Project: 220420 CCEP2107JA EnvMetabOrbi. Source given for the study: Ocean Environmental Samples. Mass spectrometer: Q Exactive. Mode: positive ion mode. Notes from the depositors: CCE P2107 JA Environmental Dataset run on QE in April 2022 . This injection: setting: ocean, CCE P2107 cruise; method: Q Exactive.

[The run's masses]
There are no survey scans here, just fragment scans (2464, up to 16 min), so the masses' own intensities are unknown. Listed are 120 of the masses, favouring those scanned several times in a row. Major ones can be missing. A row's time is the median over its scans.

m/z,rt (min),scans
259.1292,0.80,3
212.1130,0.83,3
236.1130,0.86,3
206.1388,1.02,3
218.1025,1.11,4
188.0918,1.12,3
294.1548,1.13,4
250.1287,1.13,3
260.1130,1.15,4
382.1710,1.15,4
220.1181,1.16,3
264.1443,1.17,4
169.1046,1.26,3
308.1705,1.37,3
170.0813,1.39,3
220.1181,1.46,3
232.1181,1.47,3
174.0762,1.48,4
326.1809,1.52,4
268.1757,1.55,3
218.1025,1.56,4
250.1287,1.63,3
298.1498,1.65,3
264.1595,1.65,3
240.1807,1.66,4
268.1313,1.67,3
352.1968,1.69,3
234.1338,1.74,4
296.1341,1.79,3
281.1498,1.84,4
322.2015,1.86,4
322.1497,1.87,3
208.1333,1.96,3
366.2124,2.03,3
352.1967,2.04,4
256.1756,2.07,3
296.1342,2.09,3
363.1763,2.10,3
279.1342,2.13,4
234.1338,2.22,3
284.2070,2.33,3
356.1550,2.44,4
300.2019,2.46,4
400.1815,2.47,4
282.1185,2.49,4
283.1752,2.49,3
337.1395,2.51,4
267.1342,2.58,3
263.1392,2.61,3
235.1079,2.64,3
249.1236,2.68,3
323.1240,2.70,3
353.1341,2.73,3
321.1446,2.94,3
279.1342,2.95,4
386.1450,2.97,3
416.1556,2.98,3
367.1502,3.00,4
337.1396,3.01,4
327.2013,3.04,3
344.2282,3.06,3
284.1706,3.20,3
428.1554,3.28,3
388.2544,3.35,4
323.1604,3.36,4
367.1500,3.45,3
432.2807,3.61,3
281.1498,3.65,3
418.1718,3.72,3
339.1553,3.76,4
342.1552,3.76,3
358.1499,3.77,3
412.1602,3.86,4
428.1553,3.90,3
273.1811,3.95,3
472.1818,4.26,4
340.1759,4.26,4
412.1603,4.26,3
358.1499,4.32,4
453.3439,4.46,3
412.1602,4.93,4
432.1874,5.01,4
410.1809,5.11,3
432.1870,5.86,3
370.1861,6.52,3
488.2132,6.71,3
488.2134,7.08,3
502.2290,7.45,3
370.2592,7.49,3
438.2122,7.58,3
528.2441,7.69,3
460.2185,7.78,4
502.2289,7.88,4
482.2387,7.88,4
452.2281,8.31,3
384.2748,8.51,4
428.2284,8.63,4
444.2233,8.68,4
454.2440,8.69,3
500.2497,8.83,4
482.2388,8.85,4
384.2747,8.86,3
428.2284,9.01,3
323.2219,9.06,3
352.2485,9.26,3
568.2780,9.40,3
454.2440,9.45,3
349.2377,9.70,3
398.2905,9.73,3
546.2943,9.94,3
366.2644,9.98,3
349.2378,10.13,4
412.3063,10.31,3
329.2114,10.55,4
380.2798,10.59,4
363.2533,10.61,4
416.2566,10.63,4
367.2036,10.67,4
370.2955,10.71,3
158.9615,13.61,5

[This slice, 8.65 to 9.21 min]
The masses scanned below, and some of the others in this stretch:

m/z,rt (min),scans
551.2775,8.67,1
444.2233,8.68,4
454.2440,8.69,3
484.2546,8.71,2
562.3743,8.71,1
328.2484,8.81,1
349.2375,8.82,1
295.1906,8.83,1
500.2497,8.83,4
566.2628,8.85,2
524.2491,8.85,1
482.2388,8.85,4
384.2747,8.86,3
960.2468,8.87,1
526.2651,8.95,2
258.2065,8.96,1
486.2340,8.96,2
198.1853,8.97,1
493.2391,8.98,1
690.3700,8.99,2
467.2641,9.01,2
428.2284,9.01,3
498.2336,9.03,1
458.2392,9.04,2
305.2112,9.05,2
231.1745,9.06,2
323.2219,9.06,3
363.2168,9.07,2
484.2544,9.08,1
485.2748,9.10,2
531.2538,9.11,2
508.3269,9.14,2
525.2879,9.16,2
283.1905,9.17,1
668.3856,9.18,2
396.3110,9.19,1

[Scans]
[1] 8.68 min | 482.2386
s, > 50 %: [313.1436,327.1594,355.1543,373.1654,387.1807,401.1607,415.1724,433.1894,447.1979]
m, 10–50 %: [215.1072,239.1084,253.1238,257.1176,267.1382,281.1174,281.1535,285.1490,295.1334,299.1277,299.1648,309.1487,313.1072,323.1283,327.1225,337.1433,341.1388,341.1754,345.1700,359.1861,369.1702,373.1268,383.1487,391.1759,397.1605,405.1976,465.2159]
Likely formula C24H32O9 ([M+NH4]+, ion C24H36NO9+).

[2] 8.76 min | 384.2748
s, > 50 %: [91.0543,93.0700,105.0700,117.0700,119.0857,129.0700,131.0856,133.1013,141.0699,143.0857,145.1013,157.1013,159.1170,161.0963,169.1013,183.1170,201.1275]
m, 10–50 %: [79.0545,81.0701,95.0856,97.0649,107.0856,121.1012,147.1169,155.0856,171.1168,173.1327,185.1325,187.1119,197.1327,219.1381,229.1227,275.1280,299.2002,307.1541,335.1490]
Likely formula C21H34O5 ([M+NH4]+, ion C21H38NO5+).
Peak assignments:
- 79.0545 C6H7+
- 81.0701 C6H9+
- 91.0543 C7H7+
- 93.0700 C7H9+
- 95.0856 C7H11+
- 97.0649 C6H9O+
- 105.0700 C8H9+
- 107.0856 C8H11+
- 117.0700 C9H9+
- 119.0857 C9H11+
- 121.1012 C9H13+
- 129.0700 C10H9+
- 131.0856 C10H11+
- 133.1013 C10H13+
- 141.0699 C11H9+
- 143.0857 C11H11+
- 145.1013 C11H13+
- 147.1169 C11H15+
- 155.0856 C12H11+
- 157.1013 C12H13+
- 159.1170 C12H15+
- 161.0963 C11H13O+
- 169.1013 C13H13+
- 171.1168 C13H15+
- 173.1327 C13H17+
- 183.1170 C14H15+
- 185.1325 C14H17+
- 187.1119 C13H15O+
- 197.1327 C15H17+
- 201.1275 C14H17O+
- 299.2002 C20H27O2+

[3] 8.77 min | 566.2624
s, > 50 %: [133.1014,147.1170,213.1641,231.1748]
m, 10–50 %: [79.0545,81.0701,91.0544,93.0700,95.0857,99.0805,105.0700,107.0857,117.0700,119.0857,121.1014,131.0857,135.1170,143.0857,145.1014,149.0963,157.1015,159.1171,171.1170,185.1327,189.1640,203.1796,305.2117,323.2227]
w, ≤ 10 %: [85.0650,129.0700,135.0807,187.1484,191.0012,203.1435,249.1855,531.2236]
A weak lead: SQMG 16:4, C25H40O11S, [M+NH4]+.
Peak assignments:
- 79.0545 C6H7+
- 81.0701 C6H9+
- 85.0650 C5H9O+
- 91.0544 C7H7+
- 93.0700 C7H9+
- 95.0857 C7H11+
- 99.0805 C6H11O+
- 105.0700 C8H9+
- 107.0857 C8H11+
- 117.0700 C9H9+
- 119.0857 C9H11+
- 121.1014 C9H13+
- 129.0700 C10H9+
- 131.0857 C10H11+
- 133.1014 C10H13+
- 135.0807 C9H11O+
- 135.1170 C10H15+
- 143.0857 C11H11+
- 145.1014 C11H13+
- 147.1170 C11H15+
- 149.0963 C10H13O+
- 157.1015 C12H13+
- 159.1171 C12H15+
- 171.1170 C13H15+
- 185.1327 C14H17+
- 187.1484 C14H19+
- 189.1640 C14H21+
- 191.0012 C6H7O5S+
- 203.1435 C14H19O+
- 203.1796 C15H23+
- 213.1641 C16H21+
- 231.1748 C16H23O+
- 249.1855 C16H25O2+
- 305.2117 C19H29O3+
- 323.2227 C19H31O4+

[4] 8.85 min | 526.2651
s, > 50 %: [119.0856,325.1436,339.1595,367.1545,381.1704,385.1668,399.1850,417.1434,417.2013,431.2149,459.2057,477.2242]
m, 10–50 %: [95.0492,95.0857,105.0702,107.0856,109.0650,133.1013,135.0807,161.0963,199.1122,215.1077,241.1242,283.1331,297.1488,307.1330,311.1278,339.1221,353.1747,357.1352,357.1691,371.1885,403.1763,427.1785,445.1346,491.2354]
Best ion formula, uncertain: C26H40NO10+. A better scan would help confirm this.

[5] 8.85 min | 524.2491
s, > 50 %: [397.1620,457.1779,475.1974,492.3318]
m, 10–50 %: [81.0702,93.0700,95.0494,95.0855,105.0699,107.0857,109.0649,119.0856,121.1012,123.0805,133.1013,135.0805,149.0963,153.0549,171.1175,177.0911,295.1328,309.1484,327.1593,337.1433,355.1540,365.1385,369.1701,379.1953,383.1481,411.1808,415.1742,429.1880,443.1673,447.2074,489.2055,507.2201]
Likely formula C26H34O10 ([M+NH4]+, ion C26H38NO10+).
Peak assignments:
- 81.0702 C6H9+
- 93.0700 C7H9+
- 95.0494 C6H7O+
- 95.0855 C7H11+
- 105.0699 C8H9+
- 107.0857 C8H11+
- 109.0649 C7H9O+
- 119.0856 C9H11+
- 121.1012 C9H13+
- 123.0805 C8H11O+
- 133.1013 C10H13+
- 135.0805 C9H11O+
- 149.0963 C10H13O+
- 153.0549 C8H9O3+
- 171.1175 C13H15+
- 177.0911 C11H13O2+
- 327.1593 C20H23O4+ loss of C6H15NO6
- 411.1808 C24H27O6+
- 475.1974 C25H31O9+
Possible structures for C26H34O10 [M+NH4]+ (probability):
- 0.13 limonoic acid, CC1(C)OC(CC(=O)O)C2(CO)C1CC(=O)C1(C)C2CCC(C)(C(O)c2ccoc2)C12OC2C(=O)O
- 0.87 something else

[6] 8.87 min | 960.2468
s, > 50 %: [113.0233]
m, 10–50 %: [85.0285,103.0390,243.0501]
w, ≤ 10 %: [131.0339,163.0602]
Best ion formula, uncertain: C36H50NO29+.
Peak assignments:
- 85.0285 C4H5O2+
- 103.0390 C4H7O3+
- 113.0233 C5H5O3+
- 243.0501 C10H11O7+

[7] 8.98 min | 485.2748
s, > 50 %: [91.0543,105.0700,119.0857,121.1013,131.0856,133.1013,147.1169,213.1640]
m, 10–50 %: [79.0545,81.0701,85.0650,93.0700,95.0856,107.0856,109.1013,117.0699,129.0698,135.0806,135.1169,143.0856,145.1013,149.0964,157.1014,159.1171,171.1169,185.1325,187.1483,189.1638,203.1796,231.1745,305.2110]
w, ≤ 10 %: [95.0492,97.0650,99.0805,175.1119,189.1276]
A weak lead: MGMG 16:4, C25H40O9, [M+H]+.
Peak assignments:
- 79.0545 C6H7+
- 81.0701 C6H9+
- 85.0650 C5H9O+
- 91.0543 C7H7+
- 93.0700 C7H9+
- 95.0492 C6H7O+
- 95.0856 C7H11+
- 97.0650 C6H9O+
- 99.0805 C6H11O+
- 105.0700 C8H9+
- 107.0856 C8H11+
- 109.1013 C8H13+
- 117.0699 C9H9+
- 119.0857 C9H11+
- 121.1013 C9H13+
- 129.0698 C10H9+
- 131.0856 C10H11+
- 133.1013 C10H13+
- 135.0806 C9H11O+
- 135.1169 C10H15+
- 143.0856 C11H11+
- 145.1013 C11H13+
- 147.1169 C11H15+
- 149.0964 C10H13O+
- 157.1014 C12H13+
- 159.1171 C12H15+
- 171.1169 C13H15+
- 175.1119 C12H15O+
- 185.1325 C14H17+
- 187.1483 C14H19+
- 189.1276 C13H17O+
- 189.1638 C14H21+
- 203.1796 C15H23+
- 213.1640 C16H21+
- 231.1745 C16H23O+
- 305.2110 C19H29O3+ loss of C6H12O6

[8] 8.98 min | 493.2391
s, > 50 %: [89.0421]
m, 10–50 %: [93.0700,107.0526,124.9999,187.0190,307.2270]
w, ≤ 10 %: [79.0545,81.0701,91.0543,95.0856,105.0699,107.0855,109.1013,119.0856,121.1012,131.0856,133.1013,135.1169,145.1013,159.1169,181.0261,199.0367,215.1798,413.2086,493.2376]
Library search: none. No confident formula. Fragments with one fitting formula: 135.1169 C10H15+, 107.0855 C8H11+, 95.0856 C7H11+, 93.0700 C7H9+, 81.0701 C6H9+, 79.0545 C6H7+.

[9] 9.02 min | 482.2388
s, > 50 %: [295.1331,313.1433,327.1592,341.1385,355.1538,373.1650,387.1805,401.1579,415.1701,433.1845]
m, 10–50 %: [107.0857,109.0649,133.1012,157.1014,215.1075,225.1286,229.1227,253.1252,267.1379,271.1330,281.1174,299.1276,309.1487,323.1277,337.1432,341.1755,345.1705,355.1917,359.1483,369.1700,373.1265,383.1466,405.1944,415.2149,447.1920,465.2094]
Likely formula C24H32O9 ([M+NH4]+, ion C24H36NO9+).

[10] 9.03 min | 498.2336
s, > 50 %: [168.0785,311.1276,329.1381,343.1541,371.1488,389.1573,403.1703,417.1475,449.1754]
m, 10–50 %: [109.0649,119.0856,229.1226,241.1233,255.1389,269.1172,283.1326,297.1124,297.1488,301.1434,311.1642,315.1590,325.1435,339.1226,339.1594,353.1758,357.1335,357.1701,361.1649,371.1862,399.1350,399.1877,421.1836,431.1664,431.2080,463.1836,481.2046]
Best ion formula, uncertain: C24H36NO10+.

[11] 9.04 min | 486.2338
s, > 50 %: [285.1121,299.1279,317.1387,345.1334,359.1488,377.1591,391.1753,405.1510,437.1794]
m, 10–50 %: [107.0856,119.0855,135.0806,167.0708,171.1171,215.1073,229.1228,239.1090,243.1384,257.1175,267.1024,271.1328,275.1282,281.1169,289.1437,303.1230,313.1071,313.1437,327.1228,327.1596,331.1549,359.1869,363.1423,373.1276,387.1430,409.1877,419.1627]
Likely formula C23H32O10 ([M+NH4]+, ion C23H36NO10+).

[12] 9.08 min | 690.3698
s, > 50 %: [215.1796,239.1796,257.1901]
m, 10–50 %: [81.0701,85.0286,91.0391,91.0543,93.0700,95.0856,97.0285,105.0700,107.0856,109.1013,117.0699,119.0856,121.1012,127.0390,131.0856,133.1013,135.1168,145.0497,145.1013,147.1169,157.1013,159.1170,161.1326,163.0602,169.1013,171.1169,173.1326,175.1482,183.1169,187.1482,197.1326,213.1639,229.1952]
Best ion formula, uncertain: C33H56NO14+.
Peak assignments:
- 81.0701 C6H9+
- 85.0286 C4H5O2+
- 91.0391 C3H7O3+
- 91.0543 C7H7+
- 93.0700 C7H9+
- 95.0856 C7H11+
- 97.0285 C5H5O2+
- 105.0700 C8H9+
- 107.0856 C8H11+
- 109.1013 C8H13+
- 117.0699 C9H9+
- 119.0856 C9H11+
- 121.1012 C9H13+
- 127.0390 C6H7O3+
- 131.0856 C10H11+
- 133.1013 C10H13+
- 135.1168 C10H15+
- 145.0497 C6H9O4+
- 145.1013 C11H13+
- 147.1169 C11H15+
- 157.1013 C12H13+
- 159.1170 C12H15+
- 161.1326 C12H17+
- 163.0602 C6H11O5+
- 169.1013 C13H13+
- 171.1169 C13H15+
- 173.1326 C13H17+
- 175.1482 C13H19+
- 183.1169 C14H15+
- 187.1482 C14H19+
- 197.1326 C15H17+
- 213.1639 C16H21+
- 215.1796 C16H23+
- 229.1952 C17H25+
- 239.1796 C18H23+
- 257.1901 C18H25O+

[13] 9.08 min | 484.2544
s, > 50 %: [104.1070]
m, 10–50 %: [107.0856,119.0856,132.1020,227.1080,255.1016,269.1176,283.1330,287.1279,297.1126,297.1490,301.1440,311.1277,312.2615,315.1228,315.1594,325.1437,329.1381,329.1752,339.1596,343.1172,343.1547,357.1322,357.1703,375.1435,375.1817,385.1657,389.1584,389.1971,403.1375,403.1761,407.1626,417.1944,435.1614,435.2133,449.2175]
Composition C24H38NO9+; not identified further.

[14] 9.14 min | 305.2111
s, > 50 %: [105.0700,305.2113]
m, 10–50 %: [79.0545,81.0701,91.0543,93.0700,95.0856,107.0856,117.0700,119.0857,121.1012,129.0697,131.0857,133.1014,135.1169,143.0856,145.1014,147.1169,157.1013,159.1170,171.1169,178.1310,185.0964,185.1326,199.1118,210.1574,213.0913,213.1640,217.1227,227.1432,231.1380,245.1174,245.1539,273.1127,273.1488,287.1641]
A weak lead: MG 16:4, C19H30O4, [M+H-H2O]+.
Peak assignments:
- 79.0545 C6H7+
- 81.0701 C6H9+
- 91.0543 C7H7+
- 93.0700 C7H9+
- 95.0856 C7H11+
- 105.0700 C8H9+
- 107.0856 C8H11+ loss of C11H18O3
- 117.0700 C9H9+ loss of C10H20O3
- 119.0857 C9H11+ loss of C10H18O3
- 121.1012 C9H13+ loss of C10H16O3
- 129.0697 C10H9+ loss of C9H20O3
- 131.0857 C10H11+ loss of C9H18O3
- 133.1014 C10H13+ loss of C9H16O3
- 135.1169 C10H15+ loss of C9H14O3
- 143.0856 C11H11+ loss of C8H18O3
- 145.1014 C11H13+ loss of C8H16O3
- 147.1169 C11H15+ loss of C8H14O3
- 157.1013 C12H13+ loss of C7H16O3
- 159.1170 C12H15+ loss of C7H14O3
- 171.1169 C13H15+ loss of C6H14O3
- 185.1326 C14H17+ loss of C5H12O3
- 213.1640 C16H21+ loss of C3H8O3
- 217.1227 C14H17O2+ loss of C5H12O
- 227.1432 C16H19O+
- 231.1380 C15H19O2+ loss of C4H10O
- 245.1539 C16H21O2+ loss of C3H8O
- 305.2113 C19H29O3+ precursor

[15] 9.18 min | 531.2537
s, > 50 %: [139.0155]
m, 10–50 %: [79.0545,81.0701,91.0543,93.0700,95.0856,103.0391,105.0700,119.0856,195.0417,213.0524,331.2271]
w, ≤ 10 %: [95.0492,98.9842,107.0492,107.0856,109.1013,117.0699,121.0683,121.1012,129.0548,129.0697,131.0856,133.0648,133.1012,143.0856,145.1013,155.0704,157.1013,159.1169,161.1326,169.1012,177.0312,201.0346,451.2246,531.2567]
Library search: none. No confident formula. Fragments with one fitting formula: 161.1326 C12H17+, 155.0704 C8H11O3+, 145.1013 C11H13+, 133.1012 C10H13+, 131.0856 C10H11+, 129.0697 C10H9+, 129.0548 C6H9O3+, 121.1012 C9H13+, 119.0856 C9H11+, 117.0699 C9H9+, 107.0856 C8H11+, 105.0700 C8H9+, 103.0391 C4H7O3+, 95.0856 C7H11+, 93.0700 C7H9+, 91.0543 C7H7+, 81.0701 C6H9+, 79.0545 C6H7+. Possible markers: 91.0543 (benzyl or tropylium).

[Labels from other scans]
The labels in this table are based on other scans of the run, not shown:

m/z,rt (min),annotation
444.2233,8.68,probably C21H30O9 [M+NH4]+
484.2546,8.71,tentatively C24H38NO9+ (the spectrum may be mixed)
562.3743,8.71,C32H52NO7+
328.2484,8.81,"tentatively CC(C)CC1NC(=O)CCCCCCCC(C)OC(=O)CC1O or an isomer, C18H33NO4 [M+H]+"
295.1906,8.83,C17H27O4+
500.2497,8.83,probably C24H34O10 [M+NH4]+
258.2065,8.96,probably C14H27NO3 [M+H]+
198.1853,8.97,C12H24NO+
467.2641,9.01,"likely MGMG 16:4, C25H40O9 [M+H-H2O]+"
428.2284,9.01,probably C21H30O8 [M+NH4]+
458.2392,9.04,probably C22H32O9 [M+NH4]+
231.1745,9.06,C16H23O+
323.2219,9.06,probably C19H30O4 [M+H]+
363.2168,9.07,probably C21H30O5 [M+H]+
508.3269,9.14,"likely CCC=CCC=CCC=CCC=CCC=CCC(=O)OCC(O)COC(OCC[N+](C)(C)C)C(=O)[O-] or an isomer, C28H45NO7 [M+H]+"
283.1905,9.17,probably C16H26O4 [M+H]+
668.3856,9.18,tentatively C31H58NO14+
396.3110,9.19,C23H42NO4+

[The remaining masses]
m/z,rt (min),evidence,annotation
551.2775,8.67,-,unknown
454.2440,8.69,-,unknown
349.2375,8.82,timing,probably [M+H-H2O]+ of the molecule that gives 384.2747 (C21H34O5)
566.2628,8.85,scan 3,"tentatively SQMG 16:4, C25H40O11S [M+NH4]+"
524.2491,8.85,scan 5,probably C26H34O10 [M+NH4]+
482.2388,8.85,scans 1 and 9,probably C24H32O9 [M+NH4]+
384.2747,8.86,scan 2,probably C21H34O5 [M+NH4]+
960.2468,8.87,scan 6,tentatively C36H50NO29+
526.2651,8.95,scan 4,tentatively C26H40NO10+
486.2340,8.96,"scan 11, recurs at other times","probably C23H32O10 [M+NH4]+ (perhaps background, or a peak's tail)"
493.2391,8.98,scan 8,unknown
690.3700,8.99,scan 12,tentatively C33H56NO14+
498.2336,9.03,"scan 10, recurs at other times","tentatively C24H36NO10+ (perhaps background, or a peak's tail)"
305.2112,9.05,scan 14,"tentatively MG 16:4, C19H30O4 [M+H-H2O]+"
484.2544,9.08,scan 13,probably C24H38NO9+
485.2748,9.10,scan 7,"tentatively MGMG 16:4, C25H40O9 [M+H]+"
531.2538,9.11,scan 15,unknown
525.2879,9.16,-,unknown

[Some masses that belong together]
- At 8.86 min, 2 masses probably come from one molecule, C21H34O5: 384.2747 [M+NH4]+ and 349.2375 [M+H-H2O]+.